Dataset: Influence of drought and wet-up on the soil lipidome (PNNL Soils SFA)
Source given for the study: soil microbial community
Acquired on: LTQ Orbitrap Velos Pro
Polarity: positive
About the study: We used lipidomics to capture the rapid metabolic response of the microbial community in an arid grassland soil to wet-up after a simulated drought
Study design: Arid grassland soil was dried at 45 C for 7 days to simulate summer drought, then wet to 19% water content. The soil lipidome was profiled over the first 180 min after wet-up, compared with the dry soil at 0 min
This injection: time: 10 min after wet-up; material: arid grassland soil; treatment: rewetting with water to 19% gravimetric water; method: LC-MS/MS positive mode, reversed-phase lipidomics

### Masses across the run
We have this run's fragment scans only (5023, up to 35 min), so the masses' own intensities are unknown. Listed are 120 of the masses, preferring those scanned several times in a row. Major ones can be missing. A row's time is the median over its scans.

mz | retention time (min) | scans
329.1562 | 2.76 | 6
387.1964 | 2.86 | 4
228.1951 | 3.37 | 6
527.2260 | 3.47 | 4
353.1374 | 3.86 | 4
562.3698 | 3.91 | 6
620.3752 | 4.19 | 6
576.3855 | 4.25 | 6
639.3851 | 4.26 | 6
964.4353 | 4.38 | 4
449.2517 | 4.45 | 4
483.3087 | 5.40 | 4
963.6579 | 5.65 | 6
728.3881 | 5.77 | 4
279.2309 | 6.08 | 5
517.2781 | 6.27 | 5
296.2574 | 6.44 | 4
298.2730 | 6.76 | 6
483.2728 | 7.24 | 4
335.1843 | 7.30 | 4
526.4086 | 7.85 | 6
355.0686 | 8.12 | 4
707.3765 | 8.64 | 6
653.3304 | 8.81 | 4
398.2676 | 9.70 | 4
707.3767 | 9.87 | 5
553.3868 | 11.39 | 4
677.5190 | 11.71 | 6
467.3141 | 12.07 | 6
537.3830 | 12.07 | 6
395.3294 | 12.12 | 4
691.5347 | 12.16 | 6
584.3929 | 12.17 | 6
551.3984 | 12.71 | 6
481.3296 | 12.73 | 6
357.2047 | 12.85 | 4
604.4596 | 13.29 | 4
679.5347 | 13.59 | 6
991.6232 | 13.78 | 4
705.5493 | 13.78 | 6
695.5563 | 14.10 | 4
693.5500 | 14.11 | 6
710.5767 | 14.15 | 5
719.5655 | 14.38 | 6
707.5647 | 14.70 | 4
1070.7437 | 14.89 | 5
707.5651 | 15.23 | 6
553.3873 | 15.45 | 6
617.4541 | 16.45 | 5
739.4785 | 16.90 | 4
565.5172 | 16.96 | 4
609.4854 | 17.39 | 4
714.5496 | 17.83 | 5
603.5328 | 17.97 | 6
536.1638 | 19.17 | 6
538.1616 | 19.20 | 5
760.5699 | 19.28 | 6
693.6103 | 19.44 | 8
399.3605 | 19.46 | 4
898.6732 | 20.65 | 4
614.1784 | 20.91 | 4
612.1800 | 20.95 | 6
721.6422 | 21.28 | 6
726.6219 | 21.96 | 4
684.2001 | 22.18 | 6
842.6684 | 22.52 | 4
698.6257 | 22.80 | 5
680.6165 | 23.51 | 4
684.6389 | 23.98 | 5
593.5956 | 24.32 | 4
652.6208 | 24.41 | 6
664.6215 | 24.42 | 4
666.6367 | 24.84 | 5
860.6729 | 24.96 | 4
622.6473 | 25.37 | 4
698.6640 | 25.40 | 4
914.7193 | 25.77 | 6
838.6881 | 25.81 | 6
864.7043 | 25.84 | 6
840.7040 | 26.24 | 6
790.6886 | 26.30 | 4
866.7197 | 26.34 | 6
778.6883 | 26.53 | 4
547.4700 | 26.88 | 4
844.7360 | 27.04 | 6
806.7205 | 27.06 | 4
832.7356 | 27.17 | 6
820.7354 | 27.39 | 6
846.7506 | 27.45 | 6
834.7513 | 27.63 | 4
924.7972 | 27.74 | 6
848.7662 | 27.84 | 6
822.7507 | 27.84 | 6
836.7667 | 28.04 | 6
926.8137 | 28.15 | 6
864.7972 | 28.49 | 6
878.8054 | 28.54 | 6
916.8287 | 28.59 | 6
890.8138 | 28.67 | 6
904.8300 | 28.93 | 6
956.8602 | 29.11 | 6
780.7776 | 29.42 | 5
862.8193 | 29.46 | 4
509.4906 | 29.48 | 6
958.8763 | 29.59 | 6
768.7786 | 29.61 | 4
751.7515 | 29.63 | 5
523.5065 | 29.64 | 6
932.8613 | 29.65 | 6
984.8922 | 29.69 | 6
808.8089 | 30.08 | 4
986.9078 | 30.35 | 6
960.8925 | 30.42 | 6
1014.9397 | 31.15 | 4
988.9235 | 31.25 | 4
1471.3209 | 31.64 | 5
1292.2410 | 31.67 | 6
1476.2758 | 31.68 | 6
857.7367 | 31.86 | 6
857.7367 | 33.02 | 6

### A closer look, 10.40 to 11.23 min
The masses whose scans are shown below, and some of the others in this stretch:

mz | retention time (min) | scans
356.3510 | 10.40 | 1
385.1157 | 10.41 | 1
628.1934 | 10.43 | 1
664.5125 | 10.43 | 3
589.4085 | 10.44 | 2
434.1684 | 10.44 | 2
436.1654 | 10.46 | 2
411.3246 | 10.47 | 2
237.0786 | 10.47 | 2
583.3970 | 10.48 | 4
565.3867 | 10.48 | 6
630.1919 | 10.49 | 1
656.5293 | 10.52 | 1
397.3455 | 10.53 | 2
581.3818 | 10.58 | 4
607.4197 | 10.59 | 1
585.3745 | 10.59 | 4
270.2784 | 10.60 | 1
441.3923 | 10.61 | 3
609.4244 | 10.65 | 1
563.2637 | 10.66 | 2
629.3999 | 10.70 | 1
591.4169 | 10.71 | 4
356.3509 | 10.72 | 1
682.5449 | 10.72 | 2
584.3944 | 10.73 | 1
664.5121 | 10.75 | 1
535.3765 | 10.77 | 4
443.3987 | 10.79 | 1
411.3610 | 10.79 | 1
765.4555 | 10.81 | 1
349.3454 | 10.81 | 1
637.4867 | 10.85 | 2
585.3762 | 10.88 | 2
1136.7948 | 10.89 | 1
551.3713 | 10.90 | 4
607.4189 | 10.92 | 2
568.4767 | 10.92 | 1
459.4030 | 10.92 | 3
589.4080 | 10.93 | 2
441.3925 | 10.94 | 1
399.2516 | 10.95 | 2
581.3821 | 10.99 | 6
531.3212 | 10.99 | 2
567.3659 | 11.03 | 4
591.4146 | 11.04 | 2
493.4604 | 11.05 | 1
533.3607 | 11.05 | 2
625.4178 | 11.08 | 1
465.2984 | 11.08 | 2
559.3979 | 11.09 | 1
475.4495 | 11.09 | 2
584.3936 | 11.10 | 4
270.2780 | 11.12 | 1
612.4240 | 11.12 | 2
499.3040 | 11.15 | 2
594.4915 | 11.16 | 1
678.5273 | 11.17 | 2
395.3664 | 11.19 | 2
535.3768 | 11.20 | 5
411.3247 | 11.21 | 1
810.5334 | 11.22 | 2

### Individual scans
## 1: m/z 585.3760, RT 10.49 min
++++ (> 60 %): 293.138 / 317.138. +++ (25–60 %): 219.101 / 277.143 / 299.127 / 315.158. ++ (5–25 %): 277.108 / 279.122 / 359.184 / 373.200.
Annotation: Tentative composition C35H53O7+. Estimated probability 0.78.
Annotated peaks: 373.200 = C22H29O5+; 359.184 = C21H27O5+; 317.138 = C18H21O5+; 315.158 = C19H23O4+; 299.127 = C18H19O4+; 293.138 = C16H21O5+; 279.122 = C15H19O5+; 277.143 = C16H21O4+; 219.101 = C13H15O3+

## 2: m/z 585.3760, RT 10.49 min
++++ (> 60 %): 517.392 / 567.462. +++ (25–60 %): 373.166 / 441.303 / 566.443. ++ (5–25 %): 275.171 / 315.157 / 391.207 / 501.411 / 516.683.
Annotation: Tentative composition C35H53O7+. This scan alone may not settle the call. Some main peaks are unassigned, so the spectrum may be mixed.

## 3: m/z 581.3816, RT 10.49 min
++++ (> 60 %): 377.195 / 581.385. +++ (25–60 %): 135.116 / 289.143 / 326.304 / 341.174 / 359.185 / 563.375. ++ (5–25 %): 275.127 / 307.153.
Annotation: Tentative composition C36H53O6+. Estimated probability 0.88.
Annotated peaks: 581.385 = C36H53O6+ precursor; 377.195 = C21H29O6+; 359.185 = C21H27O5+; 341.174 = C21H25O4+; 307.153 = C17H23O5+; 289.143 = C17H21O4+; 275.127 = C16H19O4+; 135.116 = C10H15+

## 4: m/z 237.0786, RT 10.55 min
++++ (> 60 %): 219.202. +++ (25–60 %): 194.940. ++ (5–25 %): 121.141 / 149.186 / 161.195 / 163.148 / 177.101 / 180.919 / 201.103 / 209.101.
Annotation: Losses from the precursor: HCl to 201.103. No formula scored well. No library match.

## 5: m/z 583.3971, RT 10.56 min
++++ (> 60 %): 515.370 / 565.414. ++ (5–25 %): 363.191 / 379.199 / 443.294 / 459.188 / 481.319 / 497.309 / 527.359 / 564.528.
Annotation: Composition C36H55O6+; not identified further. This scan alone may not settle the call. Some main peaks are unassigned, so the spectrum may be mixed.

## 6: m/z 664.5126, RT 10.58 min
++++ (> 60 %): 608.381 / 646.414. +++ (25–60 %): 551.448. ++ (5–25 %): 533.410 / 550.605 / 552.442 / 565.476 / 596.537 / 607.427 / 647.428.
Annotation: Tentative composition C39H70NO7+. This scan alone may not settle the call.

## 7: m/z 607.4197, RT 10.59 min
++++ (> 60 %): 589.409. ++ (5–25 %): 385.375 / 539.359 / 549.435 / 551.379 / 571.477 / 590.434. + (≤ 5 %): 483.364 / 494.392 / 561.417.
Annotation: Losses from the precursor: H2O to 589.409, C5H8 to 539.359. No formula scored well. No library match.

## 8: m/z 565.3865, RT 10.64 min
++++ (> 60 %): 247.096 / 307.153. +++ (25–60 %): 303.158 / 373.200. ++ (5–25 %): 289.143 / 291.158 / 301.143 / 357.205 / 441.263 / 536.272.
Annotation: C36H53O5+; most likely C36H52O5 as [M+H]+. No structure assigned. Estimated probability 0.73. Likely class: Prenol lipids.
Annotated peaks: 441.263 = C27H37O5+; 373.200 = C22H29O5+; 357.205 = C22H29O4+; 307.153 = C17H23O5+; 303.158 = C18H23O4+; 301.143 = C18H21O4+; 291.158 = C17H23O4+; 289.143 = C17H21O4+; 247.096 = C14H15O4+

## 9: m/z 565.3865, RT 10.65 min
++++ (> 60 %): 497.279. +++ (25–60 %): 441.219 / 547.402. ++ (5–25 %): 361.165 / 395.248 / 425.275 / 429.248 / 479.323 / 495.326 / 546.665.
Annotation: Composition C36H53O5+; not identified further. This scan alone may not settle the call. Some main peaks are unassigned, so the spectrum may be mixed.

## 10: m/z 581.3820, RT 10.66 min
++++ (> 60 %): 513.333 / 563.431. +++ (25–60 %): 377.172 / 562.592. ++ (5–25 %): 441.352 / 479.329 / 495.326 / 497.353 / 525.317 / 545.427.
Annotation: Tentative composition C36H53O6+. This scan alone may not settle the call. Some main peaks are unassigned, so the spectrum may be mixed.

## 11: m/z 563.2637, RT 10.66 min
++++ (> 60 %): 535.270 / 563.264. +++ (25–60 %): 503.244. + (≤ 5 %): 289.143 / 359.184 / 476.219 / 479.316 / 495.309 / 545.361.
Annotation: Tentative composition C34H35N4O4+. Estimated probability 0.82. Likely class: Tetrapyrroles and derivatives.
Annotated peaks: 563.264 = C34H35N4O4+ precursor; 535.270 = C33H35N4O3+; 503.244 = C32H31N4O2+
Possible structures for C34H34N4O4 [M+H]+ (probability): C=CC1=C(C)c2cc3[nH]c(cc4nc(cc5[nH]c(cc1n2)c(C)c5CCC(=O)O)C(CCOC=O)=C4C)c(C)c3C=C, p=20%; other, p=80%

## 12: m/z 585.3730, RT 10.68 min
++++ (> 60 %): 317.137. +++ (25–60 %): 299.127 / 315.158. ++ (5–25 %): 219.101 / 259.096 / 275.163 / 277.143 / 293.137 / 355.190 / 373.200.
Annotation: Tentative composition C35H53O7+. Estimated probability 0.78.
Annotated peaks: 373.200 = C22H29O5+; 355.190 = C22H27O4+; 317.137 = C18H21O5+; 315.158 = C19H23O4+; 299.127 = C18H19O4+; 293.137 = C16H21O5+; 277.143 = C16H21O4+; 275.163 = C17H23O3+; 259.096 = C15H15O4+; 219.101 = C13H15O3+

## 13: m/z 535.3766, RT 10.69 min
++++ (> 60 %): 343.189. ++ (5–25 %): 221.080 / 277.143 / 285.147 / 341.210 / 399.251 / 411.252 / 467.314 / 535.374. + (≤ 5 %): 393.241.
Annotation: Tentative composition C35H51O4+. Estimated probability 0.76. Likely class: Prenol lipids.
Annotated peaks: 535.374 = C35H51O4+ precursor; 467.314 = C30H43O4+; 411.252 = C26H35O4+; 399.251 = C25H35O4+; 393.241 = C26H33O3+; 343.189 = C21H27O4+; 341.210 = C22H29O3+; 285.147 = C18H21O3+; 277.143 = C16H21O4+; 221.080 = C12H13O4+

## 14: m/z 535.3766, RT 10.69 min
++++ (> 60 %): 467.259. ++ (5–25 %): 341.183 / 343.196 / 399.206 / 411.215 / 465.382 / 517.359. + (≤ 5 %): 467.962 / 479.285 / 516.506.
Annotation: Tentative composition C35H51O4+. This scan alone may not settle the call. Some main peaks are unassigned, so the spectrum may be mixed.

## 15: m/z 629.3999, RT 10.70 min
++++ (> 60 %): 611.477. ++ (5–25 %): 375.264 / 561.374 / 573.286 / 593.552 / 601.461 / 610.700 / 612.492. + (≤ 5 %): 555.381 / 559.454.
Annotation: Tentative composition C35H58NaO8+. This ion alone may not settle the call.

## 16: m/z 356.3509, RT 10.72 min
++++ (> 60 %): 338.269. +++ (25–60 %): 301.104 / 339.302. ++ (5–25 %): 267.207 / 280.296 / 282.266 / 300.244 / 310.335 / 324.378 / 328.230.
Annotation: Tentative composition C22H46NO2+.

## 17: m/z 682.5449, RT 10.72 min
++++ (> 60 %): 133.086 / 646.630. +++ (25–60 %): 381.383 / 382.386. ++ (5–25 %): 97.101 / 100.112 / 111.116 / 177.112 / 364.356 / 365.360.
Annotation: Reads as inorganic or metal-containing ion. This scan alone may not settle the call. Estimated probability 0.78.

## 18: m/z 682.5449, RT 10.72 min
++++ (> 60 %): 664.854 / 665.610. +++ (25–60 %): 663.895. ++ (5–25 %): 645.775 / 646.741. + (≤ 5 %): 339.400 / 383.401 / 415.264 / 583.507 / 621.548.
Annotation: Reads as inorganic or metal-containing ion. Estimated probability 0.80.

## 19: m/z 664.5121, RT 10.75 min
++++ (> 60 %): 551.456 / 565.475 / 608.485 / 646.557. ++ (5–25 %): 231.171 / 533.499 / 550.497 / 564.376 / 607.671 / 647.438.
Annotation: Tentative composition C39H70NO7+. This scan alone may not settle the call.

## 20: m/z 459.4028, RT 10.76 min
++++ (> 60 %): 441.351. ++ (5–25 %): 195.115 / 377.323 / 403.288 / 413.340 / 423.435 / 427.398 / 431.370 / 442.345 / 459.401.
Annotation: Tentative composition C27H55O5+. This scan alone may not settle the call. Some main peaks are unassigned, so the spectrum may be mixed.

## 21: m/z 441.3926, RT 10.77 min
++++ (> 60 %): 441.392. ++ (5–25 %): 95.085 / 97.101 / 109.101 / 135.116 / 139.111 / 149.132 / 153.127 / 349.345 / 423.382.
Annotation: Tentatively the lipid MG 24:1 (C27H52O4, [M+H]+). Estimated probability 0.67.
Annotated peaks: 441.392 = C27H53O4+ precursor; 423.382 = C27H51O3+; 349.345 = C24H45O+; 153.127 = C10H17O+; 149.132 = C11H17+; 139.111 = C9H15O+; 135.116 = C10H15+; 109.101 = C8H13+; 97.101 = C7H13+; 95.085 = C7H11+

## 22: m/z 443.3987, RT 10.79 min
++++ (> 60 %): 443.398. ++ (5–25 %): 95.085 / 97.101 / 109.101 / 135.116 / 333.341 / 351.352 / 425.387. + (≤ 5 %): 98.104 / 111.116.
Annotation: Tentative composition C27H53O4+. What was isolated is the M+2 isotope of that ion.

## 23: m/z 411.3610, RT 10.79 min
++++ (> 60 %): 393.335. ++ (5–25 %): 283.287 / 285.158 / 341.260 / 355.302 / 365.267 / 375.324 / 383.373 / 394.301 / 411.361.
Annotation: Tentative composition C29H47O+. This scan alone may not settle the call. Some main peaks are unassigned, so the spectrum may be mixed.

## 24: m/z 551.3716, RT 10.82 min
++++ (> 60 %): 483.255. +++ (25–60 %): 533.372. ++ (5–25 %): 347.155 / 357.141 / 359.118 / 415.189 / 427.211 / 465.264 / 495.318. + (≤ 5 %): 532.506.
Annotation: Tentative composition C35H51O5+. This scan alone may not settle the call. Some main peaks are unassigned, so the spectrum may be mixed.

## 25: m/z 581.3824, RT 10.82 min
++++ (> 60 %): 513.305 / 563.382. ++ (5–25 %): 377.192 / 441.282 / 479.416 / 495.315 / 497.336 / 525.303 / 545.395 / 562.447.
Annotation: Tentative composition C36H53O6+. This scan alone may not settle the call. Some main peaks are unassigned, so the spectrum may be mixed.

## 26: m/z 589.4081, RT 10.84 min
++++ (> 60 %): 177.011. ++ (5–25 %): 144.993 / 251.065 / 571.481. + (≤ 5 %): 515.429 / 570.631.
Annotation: Tentative composition C30H62KO8+. This ion alone may not settle the call.

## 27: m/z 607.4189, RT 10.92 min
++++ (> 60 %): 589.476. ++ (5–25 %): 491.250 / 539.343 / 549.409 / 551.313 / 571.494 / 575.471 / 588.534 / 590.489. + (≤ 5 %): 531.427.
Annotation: Tentative composition C35H59O8+. This scan alone may not settle the call. Some main peaks are unassigned, so the spectrum may be mixed.

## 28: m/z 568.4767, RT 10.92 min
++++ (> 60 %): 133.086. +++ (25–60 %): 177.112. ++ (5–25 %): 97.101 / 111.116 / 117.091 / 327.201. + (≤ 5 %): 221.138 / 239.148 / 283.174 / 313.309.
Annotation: [M+NH4]+ of C30H62O8; a weak lead is CCCCCCCCCCCCCCCCOCCOCCOCCOCCOCCOCCOCCO or something close to it. Estimated probability 0.64. Likely class: Organooxygen compounds.
Annotated peaks: 327.201 = C14H31O8+; 117.091 = C6H13O2+; 111.116 = C8H15+; 97.101 = C7H13+

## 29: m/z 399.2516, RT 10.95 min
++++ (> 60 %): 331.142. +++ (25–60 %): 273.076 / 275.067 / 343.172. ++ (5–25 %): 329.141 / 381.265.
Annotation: Composition C25H35O4+; not identified further. This scan alone may not settle the call. Some main peaks are unassigned, so the spectrum may be mixed.

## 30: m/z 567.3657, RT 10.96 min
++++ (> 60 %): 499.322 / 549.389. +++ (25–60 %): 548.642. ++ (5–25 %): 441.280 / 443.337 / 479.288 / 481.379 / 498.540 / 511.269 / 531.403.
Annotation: Tentative composition C35H51O6+. This scan alone may not settle the call. Some main peaks are unassigned, so the spectrum may be mixed.

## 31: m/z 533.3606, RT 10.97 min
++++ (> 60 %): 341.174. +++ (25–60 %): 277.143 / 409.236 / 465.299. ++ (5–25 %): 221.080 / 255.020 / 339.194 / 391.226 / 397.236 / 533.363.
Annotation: Tentative composition C35H49O4+. Estimated probability 0.87.
Annotated peaks: 533.363 = C35H49O4+ precursor; 465.299 = C30H41O4+; 409.236 = C26H33O4+; 397.236 = C25H33O4+; 391.226 = C26H31O3+; 341.174 = C21H25O4+; 339.194 = C22H27O3+; 277.143 = C16H21O4+; 221.080 = C12H13O4+

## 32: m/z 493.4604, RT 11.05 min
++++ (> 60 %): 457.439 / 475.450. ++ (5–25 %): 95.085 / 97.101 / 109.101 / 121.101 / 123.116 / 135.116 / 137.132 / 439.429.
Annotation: Tentative composition C32H61O3+. Estimated probability 0.89. Likely class: Fatty Acyls.
Annotated peaks: 475.450 = C32H59O2+; 457.439 = C32H57O+; 439.429 = C32H55+; 137.132 = C10H17+; 135.116 = C10H15+; 123.116 = C9H15+; 121.101 = C9H13+; 109.101 = C8H13+; 97.101 = C7H13+; 95.085 = C7H11+

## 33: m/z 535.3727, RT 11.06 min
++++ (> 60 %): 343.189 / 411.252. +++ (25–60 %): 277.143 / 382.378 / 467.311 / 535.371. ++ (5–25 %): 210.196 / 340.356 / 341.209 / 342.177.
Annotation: Losses from the precursor: C5H8 to 467.311. No formula scored well. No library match.

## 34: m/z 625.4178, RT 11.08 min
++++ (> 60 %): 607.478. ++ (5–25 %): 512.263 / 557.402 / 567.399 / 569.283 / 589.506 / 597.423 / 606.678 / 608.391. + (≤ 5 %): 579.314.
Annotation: Tentative composition C37H57N2O6+. This scan alone may not settle the call. Some main peaks are unassigned, so the spectrum may be mixed.

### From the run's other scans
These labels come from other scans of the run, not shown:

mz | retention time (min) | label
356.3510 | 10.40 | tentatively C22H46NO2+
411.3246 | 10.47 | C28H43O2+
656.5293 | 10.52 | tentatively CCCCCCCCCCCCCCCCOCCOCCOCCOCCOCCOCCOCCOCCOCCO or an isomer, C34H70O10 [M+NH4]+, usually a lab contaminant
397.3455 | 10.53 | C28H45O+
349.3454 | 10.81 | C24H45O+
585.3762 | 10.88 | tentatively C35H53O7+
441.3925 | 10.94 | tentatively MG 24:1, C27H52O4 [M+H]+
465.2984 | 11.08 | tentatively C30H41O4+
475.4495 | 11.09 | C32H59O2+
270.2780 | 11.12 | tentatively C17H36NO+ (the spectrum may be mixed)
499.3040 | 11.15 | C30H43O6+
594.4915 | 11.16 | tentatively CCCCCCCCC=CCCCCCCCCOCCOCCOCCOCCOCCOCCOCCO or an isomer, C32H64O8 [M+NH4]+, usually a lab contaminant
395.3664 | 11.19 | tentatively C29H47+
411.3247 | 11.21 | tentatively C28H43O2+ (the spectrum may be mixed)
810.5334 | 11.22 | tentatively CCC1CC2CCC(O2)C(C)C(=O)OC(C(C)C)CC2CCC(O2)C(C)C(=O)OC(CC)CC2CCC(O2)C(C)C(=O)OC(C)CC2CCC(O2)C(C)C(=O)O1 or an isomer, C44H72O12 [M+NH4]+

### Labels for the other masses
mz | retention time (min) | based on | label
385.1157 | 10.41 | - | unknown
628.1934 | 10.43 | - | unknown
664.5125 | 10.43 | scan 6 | tentatively C39H70NO7+
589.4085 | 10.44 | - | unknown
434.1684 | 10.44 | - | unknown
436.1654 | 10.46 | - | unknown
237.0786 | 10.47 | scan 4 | unknown
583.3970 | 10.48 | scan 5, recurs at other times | probably C36H55O6+ (the spectrum may be mixed) (perhaps background, or a peak's tail)
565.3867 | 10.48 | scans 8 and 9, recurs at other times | probably C36H52O5 [M+H]+ (perhaps background, or a peak's tail)
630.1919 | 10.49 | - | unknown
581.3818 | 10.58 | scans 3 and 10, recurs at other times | tentatively C36H53O6+ (perhaps background, or a peak's tail)
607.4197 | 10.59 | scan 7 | unknown
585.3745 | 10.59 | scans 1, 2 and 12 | tentatively C35H53O7+
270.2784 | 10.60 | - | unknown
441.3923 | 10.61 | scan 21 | tentatively MG 24:1, C27H52O4 [M+H]+
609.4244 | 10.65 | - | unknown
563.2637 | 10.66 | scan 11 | tentatively C34H35N4O4+
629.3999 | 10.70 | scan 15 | tentatively C35H58NaO8+
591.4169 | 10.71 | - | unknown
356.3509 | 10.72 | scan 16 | tentatively C22H46NO2+
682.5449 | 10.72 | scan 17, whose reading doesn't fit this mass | unknown
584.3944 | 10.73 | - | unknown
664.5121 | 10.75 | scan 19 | tentatively C39H70NO7+
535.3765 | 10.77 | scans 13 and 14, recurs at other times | tentatively C35H51O4+ (perhaps background, or a peak's tail)
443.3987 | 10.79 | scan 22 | perhaps an isotope peak of C27H53O4+
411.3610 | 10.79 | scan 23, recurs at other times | tentatively C29H47O+ (the spectrum may be mixed) (perhaps background, or a peak's tail)
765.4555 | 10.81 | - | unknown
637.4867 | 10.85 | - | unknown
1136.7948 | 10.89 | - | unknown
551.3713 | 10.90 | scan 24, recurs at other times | tentatively C35H51O5+ (the spectrum may be mixed) (perhaps background, or a peak's tail)
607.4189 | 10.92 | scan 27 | tentatively C35H59O8+ (the spectrum may be mixed)
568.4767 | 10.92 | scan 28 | tentatively CCCCCCCCCCCCCCCCOCCOCCOCCOCCOCCOCCOCCO or an isomer, C30H62O8 [M+NH4]+, usually a lab contaminant
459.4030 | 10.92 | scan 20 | tentatively C27H55O5+ (the spectrum may be mixed)
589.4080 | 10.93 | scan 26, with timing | probably [M+K]+ of the molecule that gives 568.4767 (tentatively CCCCCCCCCCCCCCCCOCCOCCOCCOCCOCCOCCOCCO or an isomer), usually a lab contaminant
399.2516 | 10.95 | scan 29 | probably C25H35O4+ (the spectrum may be mixed)
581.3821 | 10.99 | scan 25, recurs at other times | tentatively C36H53O6+ (the spectrum may be mixed) (perhaps background, or a peak's tail)
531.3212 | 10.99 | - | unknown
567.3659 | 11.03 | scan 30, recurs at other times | tentatively C35H51O6+ (the spectrum may be mixed) (perhaps background, or a peak's tail)
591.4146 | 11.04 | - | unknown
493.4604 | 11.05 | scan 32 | tentatively C32H61O3+
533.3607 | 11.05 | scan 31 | tentatively C35H49O4+
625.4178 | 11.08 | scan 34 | tentatively C37H57N2O6+ (the spectrum may be mixed)
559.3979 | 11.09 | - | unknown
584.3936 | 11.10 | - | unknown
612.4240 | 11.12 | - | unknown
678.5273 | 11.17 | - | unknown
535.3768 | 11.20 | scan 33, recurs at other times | unknown (perhaps background, or a peak's tail)

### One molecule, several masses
- At 10.92 min, 2 masses probably come from one molecule, tentatively CCCCCCCCCCCCCCCCOCCOCCOCCOCCOCCOCCOCCO or an isomer (C30H62O8), usually a lab contaminant: 568.4767 [M+NH4]+ and 589.4080 [M+K]+.